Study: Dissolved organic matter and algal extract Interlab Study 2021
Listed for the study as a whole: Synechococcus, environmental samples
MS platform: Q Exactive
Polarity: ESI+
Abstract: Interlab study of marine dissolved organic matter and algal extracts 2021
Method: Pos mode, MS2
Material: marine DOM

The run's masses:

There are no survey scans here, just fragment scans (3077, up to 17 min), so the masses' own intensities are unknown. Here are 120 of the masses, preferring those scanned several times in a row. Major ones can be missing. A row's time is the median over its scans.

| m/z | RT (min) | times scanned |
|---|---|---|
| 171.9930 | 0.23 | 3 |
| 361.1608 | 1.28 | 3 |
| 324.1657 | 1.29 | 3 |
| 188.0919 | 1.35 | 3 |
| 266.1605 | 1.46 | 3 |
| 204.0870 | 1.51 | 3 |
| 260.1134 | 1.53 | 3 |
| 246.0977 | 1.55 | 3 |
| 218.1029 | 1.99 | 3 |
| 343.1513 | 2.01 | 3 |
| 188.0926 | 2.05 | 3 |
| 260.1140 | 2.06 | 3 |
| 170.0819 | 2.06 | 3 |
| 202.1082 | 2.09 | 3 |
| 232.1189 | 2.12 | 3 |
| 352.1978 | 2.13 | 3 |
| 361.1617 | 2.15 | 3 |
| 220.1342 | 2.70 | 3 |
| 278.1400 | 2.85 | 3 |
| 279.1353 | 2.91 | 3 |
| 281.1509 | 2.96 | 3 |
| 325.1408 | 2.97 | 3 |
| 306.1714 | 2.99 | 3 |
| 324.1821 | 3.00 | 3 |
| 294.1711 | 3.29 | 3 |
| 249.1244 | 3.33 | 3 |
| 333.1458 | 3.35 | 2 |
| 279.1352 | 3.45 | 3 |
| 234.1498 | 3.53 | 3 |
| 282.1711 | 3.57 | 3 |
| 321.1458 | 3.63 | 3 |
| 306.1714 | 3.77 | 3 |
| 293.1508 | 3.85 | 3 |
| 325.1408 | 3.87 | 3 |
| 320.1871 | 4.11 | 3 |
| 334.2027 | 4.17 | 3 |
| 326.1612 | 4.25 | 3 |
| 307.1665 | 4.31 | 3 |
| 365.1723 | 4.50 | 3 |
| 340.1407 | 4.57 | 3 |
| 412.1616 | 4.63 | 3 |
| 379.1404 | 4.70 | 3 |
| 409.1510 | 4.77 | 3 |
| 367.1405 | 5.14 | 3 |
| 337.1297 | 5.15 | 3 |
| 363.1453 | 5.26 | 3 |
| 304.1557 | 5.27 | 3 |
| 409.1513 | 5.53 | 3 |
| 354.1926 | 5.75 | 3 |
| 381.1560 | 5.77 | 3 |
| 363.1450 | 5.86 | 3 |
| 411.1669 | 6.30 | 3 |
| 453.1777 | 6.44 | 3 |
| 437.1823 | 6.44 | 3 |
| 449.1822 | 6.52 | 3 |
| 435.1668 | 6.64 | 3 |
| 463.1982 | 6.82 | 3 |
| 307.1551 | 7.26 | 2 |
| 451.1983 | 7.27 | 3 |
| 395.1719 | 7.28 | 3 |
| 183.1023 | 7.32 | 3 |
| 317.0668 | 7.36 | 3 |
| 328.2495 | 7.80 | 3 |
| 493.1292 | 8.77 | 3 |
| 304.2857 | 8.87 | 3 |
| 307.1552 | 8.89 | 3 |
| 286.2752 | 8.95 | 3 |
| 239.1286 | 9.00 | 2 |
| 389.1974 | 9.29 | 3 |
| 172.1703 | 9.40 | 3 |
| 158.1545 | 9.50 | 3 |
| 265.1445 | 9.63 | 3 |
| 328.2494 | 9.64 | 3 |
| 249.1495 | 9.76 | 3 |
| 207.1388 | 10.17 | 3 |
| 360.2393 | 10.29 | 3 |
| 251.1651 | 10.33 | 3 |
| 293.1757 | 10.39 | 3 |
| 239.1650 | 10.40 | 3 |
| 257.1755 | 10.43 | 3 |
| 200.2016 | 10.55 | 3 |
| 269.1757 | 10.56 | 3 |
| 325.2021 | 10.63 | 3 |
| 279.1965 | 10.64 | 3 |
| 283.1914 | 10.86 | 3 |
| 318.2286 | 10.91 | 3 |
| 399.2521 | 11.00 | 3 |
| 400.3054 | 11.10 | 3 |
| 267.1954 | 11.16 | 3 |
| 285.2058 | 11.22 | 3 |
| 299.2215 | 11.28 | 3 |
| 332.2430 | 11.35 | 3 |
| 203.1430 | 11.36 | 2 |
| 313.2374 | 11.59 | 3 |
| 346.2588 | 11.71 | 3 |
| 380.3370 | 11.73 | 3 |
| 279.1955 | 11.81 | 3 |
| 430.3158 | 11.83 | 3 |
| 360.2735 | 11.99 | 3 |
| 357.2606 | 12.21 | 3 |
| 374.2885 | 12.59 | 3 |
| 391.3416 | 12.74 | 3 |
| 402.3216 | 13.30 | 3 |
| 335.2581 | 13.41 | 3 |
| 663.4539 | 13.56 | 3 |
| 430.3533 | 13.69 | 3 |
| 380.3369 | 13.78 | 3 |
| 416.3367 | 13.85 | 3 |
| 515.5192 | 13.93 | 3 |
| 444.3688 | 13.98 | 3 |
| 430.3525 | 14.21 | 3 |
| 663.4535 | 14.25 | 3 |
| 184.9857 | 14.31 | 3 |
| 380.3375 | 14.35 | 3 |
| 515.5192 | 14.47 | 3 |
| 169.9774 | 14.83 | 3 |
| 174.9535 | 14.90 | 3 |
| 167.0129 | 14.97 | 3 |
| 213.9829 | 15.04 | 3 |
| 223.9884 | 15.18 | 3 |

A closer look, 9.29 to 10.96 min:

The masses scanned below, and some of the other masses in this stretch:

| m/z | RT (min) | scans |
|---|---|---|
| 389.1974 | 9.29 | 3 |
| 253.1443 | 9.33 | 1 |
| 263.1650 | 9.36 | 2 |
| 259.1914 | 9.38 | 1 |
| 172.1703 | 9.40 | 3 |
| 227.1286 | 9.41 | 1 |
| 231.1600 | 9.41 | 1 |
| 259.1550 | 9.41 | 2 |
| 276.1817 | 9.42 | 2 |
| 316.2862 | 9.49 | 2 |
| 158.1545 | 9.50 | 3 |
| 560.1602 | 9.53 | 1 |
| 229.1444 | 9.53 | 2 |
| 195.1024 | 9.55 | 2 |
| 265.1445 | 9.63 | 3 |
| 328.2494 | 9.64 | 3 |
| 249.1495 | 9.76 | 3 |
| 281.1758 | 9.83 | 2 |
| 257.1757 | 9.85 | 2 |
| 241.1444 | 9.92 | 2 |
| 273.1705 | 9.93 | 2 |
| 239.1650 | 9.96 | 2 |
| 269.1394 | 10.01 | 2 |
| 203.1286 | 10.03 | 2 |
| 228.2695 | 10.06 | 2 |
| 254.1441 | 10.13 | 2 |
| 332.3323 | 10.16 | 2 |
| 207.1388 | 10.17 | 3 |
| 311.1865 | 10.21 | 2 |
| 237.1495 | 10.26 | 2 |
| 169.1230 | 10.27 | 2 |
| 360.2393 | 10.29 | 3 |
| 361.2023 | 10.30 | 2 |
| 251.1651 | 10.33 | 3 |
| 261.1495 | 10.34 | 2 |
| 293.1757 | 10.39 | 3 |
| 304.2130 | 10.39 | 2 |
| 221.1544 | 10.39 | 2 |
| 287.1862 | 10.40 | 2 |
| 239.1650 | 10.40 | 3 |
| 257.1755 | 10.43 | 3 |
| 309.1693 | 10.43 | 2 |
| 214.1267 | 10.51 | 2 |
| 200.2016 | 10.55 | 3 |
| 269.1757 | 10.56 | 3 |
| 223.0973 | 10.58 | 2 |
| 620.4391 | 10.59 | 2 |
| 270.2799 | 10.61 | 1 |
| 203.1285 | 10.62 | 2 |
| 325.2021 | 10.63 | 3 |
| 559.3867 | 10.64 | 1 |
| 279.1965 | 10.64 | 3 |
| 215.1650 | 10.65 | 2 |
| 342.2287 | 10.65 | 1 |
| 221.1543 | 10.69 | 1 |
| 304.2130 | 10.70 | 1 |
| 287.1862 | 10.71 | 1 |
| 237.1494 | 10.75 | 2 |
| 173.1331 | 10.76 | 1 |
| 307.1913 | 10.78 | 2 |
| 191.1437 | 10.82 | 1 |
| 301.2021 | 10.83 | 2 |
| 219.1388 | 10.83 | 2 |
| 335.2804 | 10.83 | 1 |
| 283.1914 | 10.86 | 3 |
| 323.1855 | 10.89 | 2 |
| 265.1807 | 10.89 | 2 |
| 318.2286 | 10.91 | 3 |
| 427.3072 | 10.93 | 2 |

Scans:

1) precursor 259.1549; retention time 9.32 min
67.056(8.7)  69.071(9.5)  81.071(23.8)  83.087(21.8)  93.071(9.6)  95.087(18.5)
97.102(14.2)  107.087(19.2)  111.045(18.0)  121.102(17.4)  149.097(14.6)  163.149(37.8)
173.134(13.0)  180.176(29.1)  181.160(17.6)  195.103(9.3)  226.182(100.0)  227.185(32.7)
Ion formula probably C13H23O5+.
Peak formulas, by exact mass: m/z 67.056 C5H7+ | m/z 69.071 C5H9+ | m/z 81.071 C6H9+ | m/z 83.087 C6H11+ | m/z 93.071 C7H9+ | m/z 95.087 C7H11+ | m/z 97.102 C7H13+ | m/z 107.087 C8H11+ | m/z 111.045 C6H7O2+ | m/z 149.097 C10H13O+ | m/z 163.149 C12H19+ (loss of CH4O5) | m/z 181.160 C12H21O+ (loss of CH2O4) | m/z 195.103 C11H15O3+

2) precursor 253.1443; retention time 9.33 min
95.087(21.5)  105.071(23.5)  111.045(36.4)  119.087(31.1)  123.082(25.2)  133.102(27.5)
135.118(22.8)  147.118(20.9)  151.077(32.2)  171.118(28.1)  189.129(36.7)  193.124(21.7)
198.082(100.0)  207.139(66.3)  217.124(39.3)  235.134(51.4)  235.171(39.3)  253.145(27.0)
C14H21O4+; most likely C14H20O4 as [M+H]+. No structure assigned.
Peak formulas, by exact mass: m/z 95.087 C7H11+ | m/z 105.071 C8H9+ | m/z 111.045 C6H7O2+ | m/z 119.087 C9H11+ | m/z 135.118 C10H15+ | m/z 147.118 C11H15+ | m/z 151.077 C9H11O2+ | m/z 171.118 C13H15+ | m/z 189.129 C13H17O+ (loss of CH2O2 + H2O) | m/z 193.124 C12H17O2+ (loss of C2H4O2) | m/z 207.139 C13H19O2+ (loss of CH2O2) | m/z 217.124 C14H17O2+ (loss of 2 H2O) | m/z 235.134 C14H19O3+ (loss of H2O) | m/z 253.145 C14H21O4+ precursor

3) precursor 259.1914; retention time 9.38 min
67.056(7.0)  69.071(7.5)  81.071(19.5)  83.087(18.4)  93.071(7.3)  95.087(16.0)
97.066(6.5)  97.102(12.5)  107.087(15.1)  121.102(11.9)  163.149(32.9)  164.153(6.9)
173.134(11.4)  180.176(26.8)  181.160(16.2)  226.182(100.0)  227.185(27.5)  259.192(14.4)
C14H27O4+; most likely C14H26O4 as [M+H]+. No structure assigned.

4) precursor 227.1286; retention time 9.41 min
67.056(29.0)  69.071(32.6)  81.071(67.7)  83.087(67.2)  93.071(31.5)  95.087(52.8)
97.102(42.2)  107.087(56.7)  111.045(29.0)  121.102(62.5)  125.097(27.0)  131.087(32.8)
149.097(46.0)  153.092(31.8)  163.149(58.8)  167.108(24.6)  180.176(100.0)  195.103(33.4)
C12H19O4+; most likely C12H18O4 as [M+H]+. No structure assigned.
Peak formulas, by exact mass: m/z 67.056 C5H7+ | m/z 69.071 C5H9+ | m/z 81.071 C6H9+ | m/z 83.087 C6H11+ | m/z 93.071 C7H9+ | m/z 95.087 C7H11+ | m/z 97.102 C7H13+ | m/z 107.087 C8H11+ | m/z 111.045 C6H7O2+ | m/z 125.097 C8H13O+ | m/z 131.087 C10H11+ | m/z 149.097 C10H13O+ (loss of C2H6O3) | m/z 153.092 C9H13O2+ (loss of C3H6O2) | m/z 167.108 C10H15O2+ (loss of C2H4O2) | m/z 195.103 C11H15O3+ (loss of CH4O)

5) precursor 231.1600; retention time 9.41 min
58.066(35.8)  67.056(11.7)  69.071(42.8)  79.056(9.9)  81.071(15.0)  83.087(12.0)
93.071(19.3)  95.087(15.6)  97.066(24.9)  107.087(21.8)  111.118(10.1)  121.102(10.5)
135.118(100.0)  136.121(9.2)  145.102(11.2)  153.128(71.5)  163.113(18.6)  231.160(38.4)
[M+H]+ of C12H22O4; a weak lead is 11-methoxy-11-oxoundecanoic acid, COC(=O)CCCCCCCCCC(=O)O or something close to it.
Peak formulas, by exact mass: m/z 67.056 C5H7+ | m/z 69.071 C5H9+ | m/z 79.056 C6H7+ | m/z 81.071 C6H9+ | m/z 83.087 C6H11+ | m/z 93.071 C7H9+ | m/z 95.087 C7H11+ | m/z 97.066 C6H9O+ | m/z 107.087 C8H11+ | m/z 111.118 C8H15+ | m/z 135.118 C10H15+ | m/z 153.128 C10H17O+ (loss of C2H6O3) | m/z 163.113 C11H15O+ | m/z 231.160 C12H23O4+ precursor
Chance of each structure for C12H22O4 [M+H]+: 11-methoxy-11-oxoundecanoic acid, COC(=O)CCCCCCCCCC(=O)O, p=12% | Dodecanedioic acid, O=C(O)CCCCCCCCCCC(=O)O, p=12% | something else, p=76%

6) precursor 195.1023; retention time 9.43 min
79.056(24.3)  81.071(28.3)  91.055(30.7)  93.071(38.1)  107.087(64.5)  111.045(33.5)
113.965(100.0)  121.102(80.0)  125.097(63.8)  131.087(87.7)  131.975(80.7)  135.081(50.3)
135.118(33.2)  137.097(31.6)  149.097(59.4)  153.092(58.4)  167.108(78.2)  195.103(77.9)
Ion formula C11H15O3+; adduct and structure open.
Peak formulas, by exact mass: m/z 79.056 C6H7+ | m/z 81.071 C6H9+ | m/z 91.055 C7H7+ | m/z 93.071 C7H9+ | m/z 107.087 C8H11+ (loss of C3H4O3) | m/z 111.045 C6H7O2+ (loss of C5H8O) | m/z 125.097 C8H13O+ (loss of C3H2O2) | m/z 131.087 C10H11+ (loss of CH2O2 + H2O) | m/z 137.097 C9H13O+ (loss of C2H2O2) | m/z 149.097 C10H13O+ (loss of CH2O2) | m/z 153.092 C9H13O2+ (loss of C2H2O) | m/z 167.108 C10H15O2+ (loss of CO) | m/z 195.103 C11H15O3+ precursor

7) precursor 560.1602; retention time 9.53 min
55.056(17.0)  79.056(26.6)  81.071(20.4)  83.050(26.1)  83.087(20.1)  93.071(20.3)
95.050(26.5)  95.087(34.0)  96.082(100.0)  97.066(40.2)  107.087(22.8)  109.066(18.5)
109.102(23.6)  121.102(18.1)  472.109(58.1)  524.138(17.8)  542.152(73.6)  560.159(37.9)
Neutral losses: H2O to 542.152. Low-mass fragments fit 109.102 C8H13+, 109.066 C7H9O+, 107.087 C8H11+, 97.066 C6H9O+, 96.082 C6H10N+, 95.087 C7H11+, 95.050 C6H7O+, 93.071 C7H9+, 83.087 C6H11+, 83.050 C5H7O+, 81.071 C6H9+, 79.056 C6H7+, 55.056 C4H7+. Ranked ion formulas (unconfirmed): C27H30NO10S+ 0.26.

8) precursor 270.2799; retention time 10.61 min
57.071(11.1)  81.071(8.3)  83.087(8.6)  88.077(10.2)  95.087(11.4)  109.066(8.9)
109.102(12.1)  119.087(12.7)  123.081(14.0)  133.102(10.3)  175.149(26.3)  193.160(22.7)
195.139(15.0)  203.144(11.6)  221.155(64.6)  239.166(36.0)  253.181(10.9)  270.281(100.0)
Ion formula C17H36NO+; adduct and structure open. Another ion of the same compound would help confirm this.

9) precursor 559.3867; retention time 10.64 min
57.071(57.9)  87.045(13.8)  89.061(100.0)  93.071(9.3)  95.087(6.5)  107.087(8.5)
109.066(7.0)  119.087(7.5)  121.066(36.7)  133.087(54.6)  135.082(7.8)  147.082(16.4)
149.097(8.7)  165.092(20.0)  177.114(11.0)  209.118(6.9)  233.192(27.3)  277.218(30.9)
Tentatively Anapoe-X-114, CC(C)(C)CC(C)(C)c1ccc(OCCOCCOCCOCCOCCOCCOCCOCCO)cc1 (C30H54O9, [M+H]+).
Peak formulas, by exact mass: m/z 57.071 C4H9+ | m/z 87.045 C4H7O2+ | m/z 89.061 C4H9O2+ | m/z 93.071 C7H9+ | m/z 95.087 C7H11+ | m/z 107.087 C8H11+ | m/z 109.066 C7H9O+ | m/z 119.087 C9H11+ | m/z 121.066 C8H9O+ | m/z 147.082 C10H11O+ | m/z 149.097 C10H13O+ | m/z 165.092 C10H13O2+ | m/z 177.114 C8H17O4+ | m/z 233.192 C16H25O+ | m/z 277.218 C18H29O2+
Chance of each structure for C30H54O9 [M+H]+: Anapoe-X-114, CC(C)(C)CC(C)(C)c1ccc(OCCOCCOCCOCCOCCOCCOCCOCCO)cc1, p=69% | something else, p=31%

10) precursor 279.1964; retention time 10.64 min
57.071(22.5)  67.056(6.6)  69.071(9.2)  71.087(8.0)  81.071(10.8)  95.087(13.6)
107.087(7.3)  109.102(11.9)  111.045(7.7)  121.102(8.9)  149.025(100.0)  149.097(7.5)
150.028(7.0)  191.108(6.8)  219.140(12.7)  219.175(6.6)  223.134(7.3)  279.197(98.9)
Ion formula C17H27O3+; adduct and structure open.

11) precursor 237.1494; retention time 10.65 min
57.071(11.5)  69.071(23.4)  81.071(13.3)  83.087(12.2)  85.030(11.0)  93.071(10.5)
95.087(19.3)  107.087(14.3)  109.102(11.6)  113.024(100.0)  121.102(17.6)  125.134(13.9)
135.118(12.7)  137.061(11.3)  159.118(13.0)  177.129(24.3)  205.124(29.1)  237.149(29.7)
Ion formula C14H21O3+; adduct and structure open.
Peak formulas, by exact mass: m/z 57.071 C4H9+ | m/z 69.071 C5H9+ | m/z 81.071 C6H9+ | m/z 83.087 C6H11+ | m/z 85.030 C4H5O2+ | m/z 93.071 C7H9+ | m/z 95.087 C7H11+ | m/z 107.087 C8H11+ | m/z 109.102 C8H13+ | m/z 113.024 C5H5O3+ | m/z 125.134 C9H17+ | m/z 135.118 C10H15+ | m/z 137.061 C8H9O2+ | m/z 159.118 C12H15+ (loss of C2H6O3) | m/z 177.129 C12H17O+ (loss of C2H4O2) | m/z 205.124 C13H17O2+ (loss of CH4O) | m/z 237.149 C14H21O3+ precursor

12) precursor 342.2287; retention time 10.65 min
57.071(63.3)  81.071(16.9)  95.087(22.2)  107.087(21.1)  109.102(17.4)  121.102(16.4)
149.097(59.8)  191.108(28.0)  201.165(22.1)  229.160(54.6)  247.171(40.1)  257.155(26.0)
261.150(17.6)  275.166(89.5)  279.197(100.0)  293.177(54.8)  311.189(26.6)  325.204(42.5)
C18H32NO5+; most likely C18H28O5 as [M+NH4]+. No structure assigned.
Peak formulas, by exact mass: m/z 57.071 C4H9+ | m/z 81.071 C6H9+ | m/z 95.087 C7H11+ | m/z 107.087 C8H11+ | m/z 109.102 C8H13+ | m/z 149.097 C10H13O+ | m/z 201.165 C15H21+ | m/z 229.160 C16H21O+ | m/z 247.171 C16H23O2+ | m/z 257.155 C17H21O2+ | m/z 261.150 C16H21O3+ | m/z 275.166 C17H23O3+ | m/z 279.197 C17H27O3+ (loss of CH5NO2) | m/z 293.177 C17H25O4+ | m/z 311.189 C17H27O5+ (loss of CH5N) | m/z 325.204 C18H29O5+ (loss of NH3)

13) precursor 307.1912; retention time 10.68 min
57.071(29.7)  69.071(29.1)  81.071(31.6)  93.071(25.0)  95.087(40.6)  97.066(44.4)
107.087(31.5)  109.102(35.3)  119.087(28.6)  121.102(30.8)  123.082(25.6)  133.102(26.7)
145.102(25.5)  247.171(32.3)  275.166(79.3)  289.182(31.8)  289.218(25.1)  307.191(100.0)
Ion formula C18H27O4+; adduct and structure open. May be an in-source fragment.
Peak formulas, by exact mass: m/z 57.071 C4H9+ | m/z 69.071 C5H9+ | m/z 81.071 C6H9+ | m/z 93.071 C7H9+ | m/z 95.087 C7H11+ | m/z 97.066 C6H9O+ | m/z 107.087 C8H11+ | m/z 109.102 C8H13+ | m/z 119.087 C9H11+ | m/z 247.171 C16H23O2+ (loss of C2H4O2) | m/z 275.166 C17H23O3+ (loss of CH4O) | m/z 289.182 C18H25O3+ (loss of H2O) | m/z 307.191 C18H27O4+ precursor

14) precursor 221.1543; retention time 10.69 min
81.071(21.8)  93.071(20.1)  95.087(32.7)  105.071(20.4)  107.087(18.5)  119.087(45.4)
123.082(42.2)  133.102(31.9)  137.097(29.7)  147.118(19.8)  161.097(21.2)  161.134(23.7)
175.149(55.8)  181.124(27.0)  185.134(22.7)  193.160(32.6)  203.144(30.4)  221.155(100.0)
Ion formula C14H21O2+; adduct and structure open.
Peak formulas, by exact mass: m/z 81.071 C6H9+ | m/z 93.071 C7H9+ | m/z 95.087 C7H11+ | m/z 105.071 C8H9+ | m/z 107.087 C8H11+ | m/z 119.087 C9H11+ | m/z 137.097 C9H13O+ (loss of C5H8O) | m/z 147.118 C11H15+ (loss of C3H6O2) | m/z 161.097 C11H13O+ (loss of C3H8O) | m/z 161.134 C12H17+ (loss of C2H4O2) | m/z 175.149 C13H19+ (loss of CH2O2) | m/z 181.124 C11H17O2+ (loss of C3H4) | m/z 185.134 C14H17+ (loss of 2 H2O) | m/z 193.160 C13H21O+ (loss of CO) | m/z 203.144 C14H19O+ (loss of H2O) | m/z 221.155 C14H21O2+ precursor

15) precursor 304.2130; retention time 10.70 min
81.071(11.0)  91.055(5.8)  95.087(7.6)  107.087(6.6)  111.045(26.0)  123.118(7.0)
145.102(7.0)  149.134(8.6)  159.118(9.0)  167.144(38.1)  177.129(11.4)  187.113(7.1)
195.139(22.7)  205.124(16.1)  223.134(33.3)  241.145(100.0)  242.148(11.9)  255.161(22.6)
C15H30NO5+; most likely C15H26O5 as [M+NH4]+. No structure assigned.
Peak formulas, by exact mass: m/z 81.071 C6H9+ | m/z 91.055 C7H7+ | m/z 95.087 C7H11+ | m/z 107.087 C8H11+ | m/z 111.045 C6H7O2+ | m/z 123.118 C9H15+ | m/z 149.134 C11H17+ | m/z 159.118 C12H15+ | m/z 167.144 C11H19O+ | m/z 177.129 C12H17O+ | m/z 187.113 C13H15O+ | m/z 195.139 C12H19O2+ | m/z 205.124 C13H17O2+ | m/z 223.134 C13H19O3+ | m/z 241.145 C13H21O4+ | m/z 255.161 C14H23O4+

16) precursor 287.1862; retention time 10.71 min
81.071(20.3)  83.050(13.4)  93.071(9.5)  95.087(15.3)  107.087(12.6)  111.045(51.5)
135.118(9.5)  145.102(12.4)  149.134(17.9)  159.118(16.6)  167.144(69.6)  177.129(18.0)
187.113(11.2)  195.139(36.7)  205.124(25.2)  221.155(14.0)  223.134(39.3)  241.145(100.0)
Appears at about the same time as scan 15, and together they fit one molecule, C15H26O5, as [M+NH4]+ there and [M+H]+ here. So this ion is probably C15H27O5+.
Peak formulas, by exact mass: m/z 81.071 C6H9+ | m/z 83.050 C5H7O+ | m/z 93.071 C7H9+ | m/z 95.087 C7H11+ | m/z 107.087 C8H11+ | m/z 111.045 C6H7O2+ | m/z 135.118 C10H15+ | m/z 149.134 C11H17+ | m/z 159.118 C12H15+ | m/z 167.144 C11H19O+ | m/z 177.129 C12H17O+ | m/z 187.113 C13H15O+ | m/z 195.139 C12H19O2+ (loss of C3H8O3) | m/z 205.124 C13H17O2+ | m/z 221.155 C14H21O2+ | m/z 223.134 C13H19O3+ | m/z 241.145 C13H21O4+ (loss of C2H6O)

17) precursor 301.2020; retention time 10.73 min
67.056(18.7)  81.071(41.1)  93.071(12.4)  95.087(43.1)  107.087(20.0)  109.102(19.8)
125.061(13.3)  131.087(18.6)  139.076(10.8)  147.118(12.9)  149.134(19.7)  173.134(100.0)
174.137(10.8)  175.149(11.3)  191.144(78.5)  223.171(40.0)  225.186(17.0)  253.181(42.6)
C16H29O5+; most likely C16H28O5 as [M+H]+. No structure assigned.
Peak formulas, by exact mass: m/z 67.056 C5H7+ | m/z 81.071 C6H9+ | m/z 93.071 C7H9+ | m/z 95.087 C7H11+ | m/z 107.087 C8H11+ | m/z 109.102 C8H13+ | m/z 125.061 C7H9O2+ | m/z 131.087 C10H11+ | m/z 139.076 C8H11O2+ | m/z 147.118 C11H15+ | m/z 149.134 C11H17+ | m/z 173.134 C13H17+ | m/z 175.149 C13H19+ | m/z 191.144 C13H19O+ | m/z 223.171 C14H23O2+ (loss of C2H6O3) | m/z 225.186 C14H25O2+ (loss of C2H4O3) | m/z 253.181 C15H25O3+ (loss of CH4O2)

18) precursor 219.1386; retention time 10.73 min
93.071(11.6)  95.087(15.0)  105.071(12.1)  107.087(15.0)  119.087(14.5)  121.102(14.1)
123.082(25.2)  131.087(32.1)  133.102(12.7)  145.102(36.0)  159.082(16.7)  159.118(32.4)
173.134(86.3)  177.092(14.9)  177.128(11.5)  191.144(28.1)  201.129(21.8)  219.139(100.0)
Ion formula C14H19O2+; adduct and structure open.
Peak formulas, by exact mass: m/z 93.071 C7H9+ | m/z 95.087 C7H11+ | m/z 105.071 C8H9+ | m/z 107.087 C8H11+ | m/z 119.087 C9H11+ | m/z 131.087 C10H11+ (loss of C4H8O2) | m/z 159.082 C11H11O+ (loss of C3H8O) | m/z 159.118 C12H15+ (loss of C2H4O2) | m/z 173.134 C13H17+ (loss of CH2O2) | m/z 177.092 C11H13O2+ (loss of C3H6) | m/z 177.128 C12H17O+ (loss of C2H2O) | m/z 191.144 C13H19O+ (loss of CO) | m/z 201.129 C14H17O+ (loss of H2O) | m/z 219.139 C14H19O2+ precursor

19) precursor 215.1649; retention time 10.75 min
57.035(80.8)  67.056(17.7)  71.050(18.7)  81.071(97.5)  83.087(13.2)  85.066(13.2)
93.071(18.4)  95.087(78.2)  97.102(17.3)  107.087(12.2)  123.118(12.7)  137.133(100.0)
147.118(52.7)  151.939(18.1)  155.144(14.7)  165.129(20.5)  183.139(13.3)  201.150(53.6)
C12H23O3+; most likely C12H22O3 as [M+H]+. No structure assigned.
Peak formulas, by exact mass: m/z 57.035 C3H5O+ | m/z 67.056 C5H7+ | m/z 71.050 C4H7O+ | m/z 81.071 C6H9+ | m/z 83.087 C6H11+ | m/z 85.066 C5H9O+ | m/z 93.071 C7H9+ | m/z 95.087 C7H11+ | m/z 97.102 C7H13+ | m/z 107.087 C8H11+ | m/z 123.118 C9H15+ (loss of C3H8O3) | m/z 137.133 C10H17+ (loss of C2H6O3) | m/z 147.118 C11H15+ | m/z 155.144 C10H19O+ (loss of C2H4O2) | m/z 165.129 C11H17O+ | m/z 183.139 C11H19O2+ (loss of CH4O) | m/z 201.150 C11H21O3+ (loss of CH2)

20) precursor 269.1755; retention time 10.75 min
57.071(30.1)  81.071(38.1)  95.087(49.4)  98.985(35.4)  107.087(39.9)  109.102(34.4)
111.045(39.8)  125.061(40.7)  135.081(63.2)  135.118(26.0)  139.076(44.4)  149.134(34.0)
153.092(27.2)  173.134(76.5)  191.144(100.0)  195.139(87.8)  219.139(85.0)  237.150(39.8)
Ion formula C15H25O4+; adduct and structure open.
Peak formulas, by exact mass: m/z 57.071 C4H9+ | m/z 81.071 C6H9+ | m/z 95.087 C7H11+ | m/z 107.087 C8H11+ | m/z 109.102 C8H13+ | m/z 111.045 C6H7O2+ | m/z 125.061 C7H9O2+ | m/z 135.118 C10H15+ | m/z 139.076 C8H11O2+ | m/z 149.134 C11H17+ | m/z 153.092 C9H13O2+ | m/z 173.134 C13H17+ | m/z 191.144 C13H19O+ (loss of C2H6O3) | m/z 195.139 C12H19O2+ (loss of C3H6O2) | m/z 219.139 C14H19O2+ | m/z 237.150 C14H21O3+ (loss of CH4O)

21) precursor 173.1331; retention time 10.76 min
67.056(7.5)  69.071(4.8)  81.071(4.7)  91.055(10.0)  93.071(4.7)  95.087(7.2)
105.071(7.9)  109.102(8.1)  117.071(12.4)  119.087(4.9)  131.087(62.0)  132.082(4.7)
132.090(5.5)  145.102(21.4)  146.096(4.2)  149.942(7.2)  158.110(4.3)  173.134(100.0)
Ion formula C13H17+; adduct and structure open.
Peak formulas, by exact mass: m/z 67.056 C5H7+ | m/z 69.071 C5H9+ | m/z 81.071 C6H9+ (loss of C7H8) | m/z 91.055 C7H7+ (loss of C6H10) | m/z 93.071 C7H9+ (loss of C6H8) | m/z 95.087 C7H11+ (loss of C6H6) | m/z 105.071 C8H9+ (loss of C5H8) | m/z 109.102 C8H13+ (loss of C5H4) | m/z 117.071 C9H9+ (loss of C4H8) | m/z 119.087 C9H11+ (loss of C4H6) | m/z 131.087 C10H11+ (loss of C3H6) | m/z 173.134 C13H17+ precursor

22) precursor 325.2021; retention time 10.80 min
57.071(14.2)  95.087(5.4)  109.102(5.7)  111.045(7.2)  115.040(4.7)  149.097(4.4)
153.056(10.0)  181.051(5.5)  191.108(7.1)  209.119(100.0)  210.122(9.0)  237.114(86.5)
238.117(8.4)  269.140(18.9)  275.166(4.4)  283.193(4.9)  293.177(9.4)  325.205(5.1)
Elutes with scan 12, and together they fit one molecule, C18H28O5, as [M+NH4]+ there and [M+H]+ here. The ion is then C18H29O5+.
Peak formulas, by exact mass: m/z 57.071 C4H9+ | m/z 95.087 C7H11+ | m/z 109.102 C8H13+ | m/z 111.045 C6H7O2+ | m/z 115.040 C5H7O3+ | m/z 149.097 C10H13O+ | m/z 153.056 C8H9O3+ | m/z 181.051 C9H9O4+ | m/z 191.108 C12H15O2+ | m/z 209.119 C12H17O3+ | m/z 237.114 C13H17O4+ (loss of C5H12O) | m/z 269.140 C14H21O5+ (loss of C4H8) | m/z 275.166 C17H23O3+ | m/z 283.193 C16H27O4+ (loss of C2H2O) | m/z 293.177 C17H25O4+ (loss of CH4O) | m/z 325.205 C18H29O5+ precursor

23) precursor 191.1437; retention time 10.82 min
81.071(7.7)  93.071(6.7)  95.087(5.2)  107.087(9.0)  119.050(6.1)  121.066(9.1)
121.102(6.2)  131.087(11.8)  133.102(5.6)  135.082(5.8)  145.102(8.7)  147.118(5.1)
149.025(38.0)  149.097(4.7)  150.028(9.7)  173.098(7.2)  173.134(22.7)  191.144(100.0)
Ion formula C13H19O+; adduct and structure open.
Peak formulas, by exact mass: m/z 81.071 C6H9+ | m/z 93.071 C7H9+ (loss of C6H10O) | m/z 95.087 C7H11+ (loss of C6H8O) | m/z 107.087 C8H11+ (loss of C5H8O) | m/z 119.050 C8H7O+ (loss of C5H12) | m/z 121.066 C8H9O+ (loss of C5H10) | m/z 131.087 C10H11+ (loss of C3H8O) | m/z 147.118 C11H15+ (loss of C2H4O) | m/z 149.097 C10H13O+ (loss of C3H6) | m/z 173.134 C13H17+ (loss of H2O) | m/z 191.144 C13H19O+ precursor

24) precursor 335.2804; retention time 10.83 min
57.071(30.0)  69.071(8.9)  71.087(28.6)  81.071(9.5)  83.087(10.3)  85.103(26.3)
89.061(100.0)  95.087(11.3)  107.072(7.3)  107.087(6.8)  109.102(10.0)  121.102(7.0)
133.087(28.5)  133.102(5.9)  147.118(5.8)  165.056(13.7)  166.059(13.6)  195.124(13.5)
C18H39O5+; most likely C18H38O5 as [M+H]+. No structure assigned.
Peak formulas, by exact mass: m/z 57.071 C4H9+ | m/z 69.071 C5H9+ | m/z 71.087 C5H11+ | m/z 81.071 C6H9+ | m/z 83.087 C6H11+ | m/z 85.103 C6H13+ | m/z 95.087 C7H11+ | m/z 107.072 C4H11O3+ | m/z 107.087 C8H11+ | m/z 109.102 C8H13+ | m/z 147.118 C11H15+ | m/z 195.124 C8H19O5+
Chance of each structure for C18H38O5 [M+H]+: 2-[2-[2-(2-decoxyethoxy)ethoxy]ethoxy]ethanol, CCCCCCCCCCOCCOCCOCCOCCO, p=41% | something else, p=59%

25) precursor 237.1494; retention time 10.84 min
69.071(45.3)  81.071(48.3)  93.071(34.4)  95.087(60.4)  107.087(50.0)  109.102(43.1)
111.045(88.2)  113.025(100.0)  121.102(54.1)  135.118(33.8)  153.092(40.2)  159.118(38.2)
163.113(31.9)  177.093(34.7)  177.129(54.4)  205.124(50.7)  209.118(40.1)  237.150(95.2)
Ion formula C14H21O3+; adduct and structure open.
Peak formulas, by exact mass: m/z 69.071 C5H9+ | m/z 81.071 C6H9+ | m/z 93.071 C7H9+ | m/z 95.087 C7H11+ | m/z 107.087 C8H11+ | m/z 109.102 C8H13+ | m/z 111.045 C6H7O2+ | m/z 113.025 C5H5O3+ | m/z 135.118 C10H15+ | m/z 153.092 C9H13O2+ (loss of C5H8O) | m/z 159.118 C12H15+ (loss of C2H6O3) | m/z 163.113 C11H15O+ (loss of C3H6O2) | m/z 177.093 C11H13O2+ (loss of C3H8O) | m/z 177.129 C12H17O+ (loss of C2H4O2) | m/z 205.124 C13H17O2+ (loss of CH4O) | m/z 209.118 C12H17O3+ (loss of C2H4) | m/z 237.150 C14H21O3+ precursor

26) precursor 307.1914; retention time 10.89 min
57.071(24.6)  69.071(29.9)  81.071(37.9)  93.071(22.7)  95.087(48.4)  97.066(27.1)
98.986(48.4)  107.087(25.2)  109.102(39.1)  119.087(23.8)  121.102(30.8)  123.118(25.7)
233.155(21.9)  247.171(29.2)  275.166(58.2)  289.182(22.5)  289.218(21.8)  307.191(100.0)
Ion formula C18H27O4+; adduct and structure open.
Peak formulas, by exact mass: m/z 57.071 C4H9+ | m/z 69.071 C5H9+ | m/z 81.071 C6H9+ | m/z 93.071 C7H9+ | m/z 95.087 C7H11+ | m/z 97.066 C6H9O+ | m/z 107.087 C8H11+ | m/z 109.102 C8H13+ | m/z 119.087 C9H11+ | m/z 123.118 C9H15+ | m/z 233.155 C15H21O2+ (loss of C3H6O2) | m/z 247.171 C16H23O2+ (loss of C2H4O2) | m/z 275.166 C17H23O3+ (loss of CH4O) | m/z 289.182 C18H25O3+ (loss of H2O) | m/z 307.191 C18H27O4+ precursor

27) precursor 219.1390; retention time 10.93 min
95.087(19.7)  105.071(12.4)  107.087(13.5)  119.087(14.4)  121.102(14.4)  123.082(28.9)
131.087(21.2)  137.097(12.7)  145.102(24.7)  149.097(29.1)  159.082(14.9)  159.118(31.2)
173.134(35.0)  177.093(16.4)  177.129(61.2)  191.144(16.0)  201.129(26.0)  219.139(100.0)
Ion formula C14H19O2+; adduct and structure open.
Peak formulas, by exact mass: m/z 95.087 C7H11+ | m/z 105.071 C8H9+ | m/z 107.087 C8H11+ | m/z 119.087 C9H11+ | m/z 131.087 C10H11+ (loss of C4H8O2) | m/z 137.097 C9H13O+ (loss of C5H6O) | m/z 149.097 C10H13O+ (loss of C4H6O) | m/z 159.082 C11H11O+ (loss of C3H8O) | m/z 159.118 C12H15+ (loss of C2H4O2) | m/z 173.134 C13H17+ (loss of CH2O2) | m/z 177.093 C11H13O2+ (loss of C3H6) | m/z 177.129 C12H17O+ (loss of C2H2O) | m/z 191.144 C13H19O+ (loss of CO) | m/z 201.129 C14H17O+ (loss of H2O) | m/z 219.139 C14H19O2+ precursor

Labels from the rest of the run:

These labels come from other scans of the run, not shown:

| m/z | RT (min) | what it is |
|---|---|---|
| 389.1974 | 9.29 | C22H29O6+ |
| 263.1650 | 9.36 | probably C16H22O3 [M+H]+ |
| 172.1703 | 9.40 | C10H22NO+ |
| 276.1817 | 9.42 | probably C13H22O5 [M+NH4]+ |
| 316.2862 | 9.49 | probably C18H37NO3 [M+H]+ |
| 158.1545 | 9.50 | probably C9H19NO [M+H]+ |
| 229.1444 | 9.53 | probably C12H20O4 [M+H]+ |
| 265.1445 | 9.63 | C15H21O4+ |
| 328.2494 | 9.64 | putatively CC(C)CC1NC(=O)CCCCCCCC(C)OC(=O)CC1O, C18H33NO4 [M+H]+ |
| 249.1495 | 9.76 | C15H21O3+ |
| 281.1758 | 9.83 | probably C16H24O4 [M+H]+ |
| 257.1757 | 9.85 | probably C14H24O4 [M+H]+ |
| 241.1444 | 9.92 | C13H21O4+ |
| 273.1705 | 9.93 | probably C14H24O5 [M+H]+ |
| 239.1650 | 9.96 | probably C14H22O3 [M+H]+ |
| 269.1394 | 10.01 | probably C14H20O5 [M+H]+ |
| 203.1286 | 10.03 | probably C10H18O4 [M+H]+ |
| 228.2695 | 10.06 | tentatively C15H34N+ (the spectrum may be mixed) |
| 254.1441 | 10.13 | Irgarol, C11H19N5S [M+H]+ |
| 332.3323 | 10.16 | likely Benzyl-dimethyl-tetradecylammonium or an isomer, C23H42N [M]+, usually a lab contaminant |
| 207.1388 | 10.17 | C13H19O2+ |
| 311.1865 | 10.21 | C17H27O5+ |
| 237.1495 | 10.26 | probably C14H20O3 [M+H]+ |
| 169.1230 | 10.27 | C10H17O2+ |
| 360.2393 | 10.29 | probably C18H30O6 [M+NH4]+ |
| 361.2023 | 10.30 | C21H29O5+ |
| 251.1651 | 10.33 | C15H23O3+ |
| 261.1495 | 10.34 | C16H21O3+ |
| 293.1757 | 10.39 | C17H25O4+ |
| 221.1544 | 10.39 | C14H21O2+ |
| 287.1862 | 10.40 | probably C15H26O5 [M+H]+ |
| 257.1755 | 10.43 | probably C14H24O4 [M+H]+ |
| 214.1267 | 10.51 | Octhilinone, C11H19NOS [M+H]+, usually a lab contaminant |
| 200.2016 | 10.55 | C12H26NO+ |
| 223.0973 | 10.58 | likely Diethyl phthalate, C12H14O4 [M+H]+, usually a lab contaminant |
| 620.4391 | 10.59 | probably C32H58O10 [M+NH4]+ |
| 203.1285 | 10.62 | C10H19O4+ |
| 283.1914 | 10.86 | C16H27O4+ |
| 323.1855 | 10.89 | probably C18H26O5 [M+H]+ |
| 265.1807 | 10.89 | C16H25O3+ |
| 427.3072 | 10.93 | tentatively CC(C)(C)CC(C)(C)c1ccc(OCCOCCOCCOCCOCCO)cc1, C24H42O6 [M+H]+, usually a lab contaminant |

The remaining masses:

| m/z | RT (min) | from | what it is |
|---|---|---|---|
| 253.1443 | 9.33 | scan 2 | probably C14H20O4 [M+H]+ |
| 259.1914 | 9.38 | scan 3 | probably C14H26O4 [M+H]+ |
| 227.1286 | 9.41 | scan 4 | probably C12H18O4 [M+H]+ |
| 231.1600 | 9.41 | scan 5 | tentatively 11-methoxy-11-oxoundecanoic acid or an isomer, C12H22O4 [M+H]+ |
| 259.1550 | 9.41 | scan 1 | tentatively C13H23O5+ |
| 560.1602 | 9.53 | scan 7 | unknown |
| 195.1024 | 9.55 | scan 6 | C11H15O3+ |
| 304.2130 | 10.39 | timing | probably [M+NH4]+ of the molecule that gives 287.1862 (C15H26O5) |
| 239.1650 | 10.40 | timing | probably [M+H-H2O]+ of the molecule that gives 257.1755 (C14H24O4) |
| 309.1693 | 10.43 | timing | probably [M+Na]+ of the molecule that gives 287.1862 (C15H26O5) |
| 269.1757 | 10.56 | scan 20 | C15H25O4+ |
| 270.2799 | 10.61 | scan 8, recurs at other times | probably C17H36NO+ (perhaps background, or a peak's tail) |
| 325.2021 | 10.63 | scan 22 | tentatively C18H29O5+ |
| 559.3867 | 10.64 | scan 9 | tentatively Anapoe-X-114, C30H54O9 [M+H]+, usually a lab contaminant |
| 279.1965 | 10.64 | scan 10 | probably C17H27O3+ |
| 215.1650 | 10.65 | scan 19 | probably C12H22O3 [M+H]+ |
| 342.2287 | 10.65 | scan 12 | probably C18H28O5 [M+NH4]+ |
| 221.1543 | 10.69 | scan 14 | C14H21O2+ |
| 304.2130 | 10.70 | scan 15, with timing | probably [M+NH4]+ of the molecule that gives 287.1862 (C15H26O5) |
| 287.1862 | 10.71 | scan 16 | probably C15H26O5 [M+H]+ |
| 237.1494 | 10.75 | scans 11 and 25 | C14H21O3+ |
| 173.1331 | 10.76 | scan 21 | C13H17+ |
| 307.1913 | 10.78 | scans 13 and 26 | C18H27O4+ |
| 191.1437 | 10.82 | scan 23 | C13H19O+ |
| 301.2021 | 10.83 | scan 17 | probably C16H28O5 [M+H]+ |
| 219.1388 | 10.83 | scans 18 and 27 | C14H19O2+ |
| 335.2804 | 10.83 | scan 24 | probably C18H38O5 [M+H]+ |
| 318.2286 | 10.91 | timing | probably [M+NH4]+ of the molecule that gives 301.2021 (C16H28O5) |

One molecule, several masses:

- At 10.40 min, 3 masses probably come from one molecule, C15H26O5: 287.1862 [M+H]+, 309.1693 [M+Na]+ and 304.2130 [M+NH4]+.
- At 10.43 min, 2 masses probably come from one molecule, C14H24O4: 257.1755 [M+H]+ and 239.1650 [M+H-H2O]+.
- At 10.71 min, 2 masses probably come from one molecule, C15H26O5: 287.1862 [M+H]+ and 304.2130 [M+NH4]+.
- At 10.83 min, 2 masses probably come from one molecule, C16H28O5: 301.2021 [M+H]+ and 318.2286 [M+NH4]+.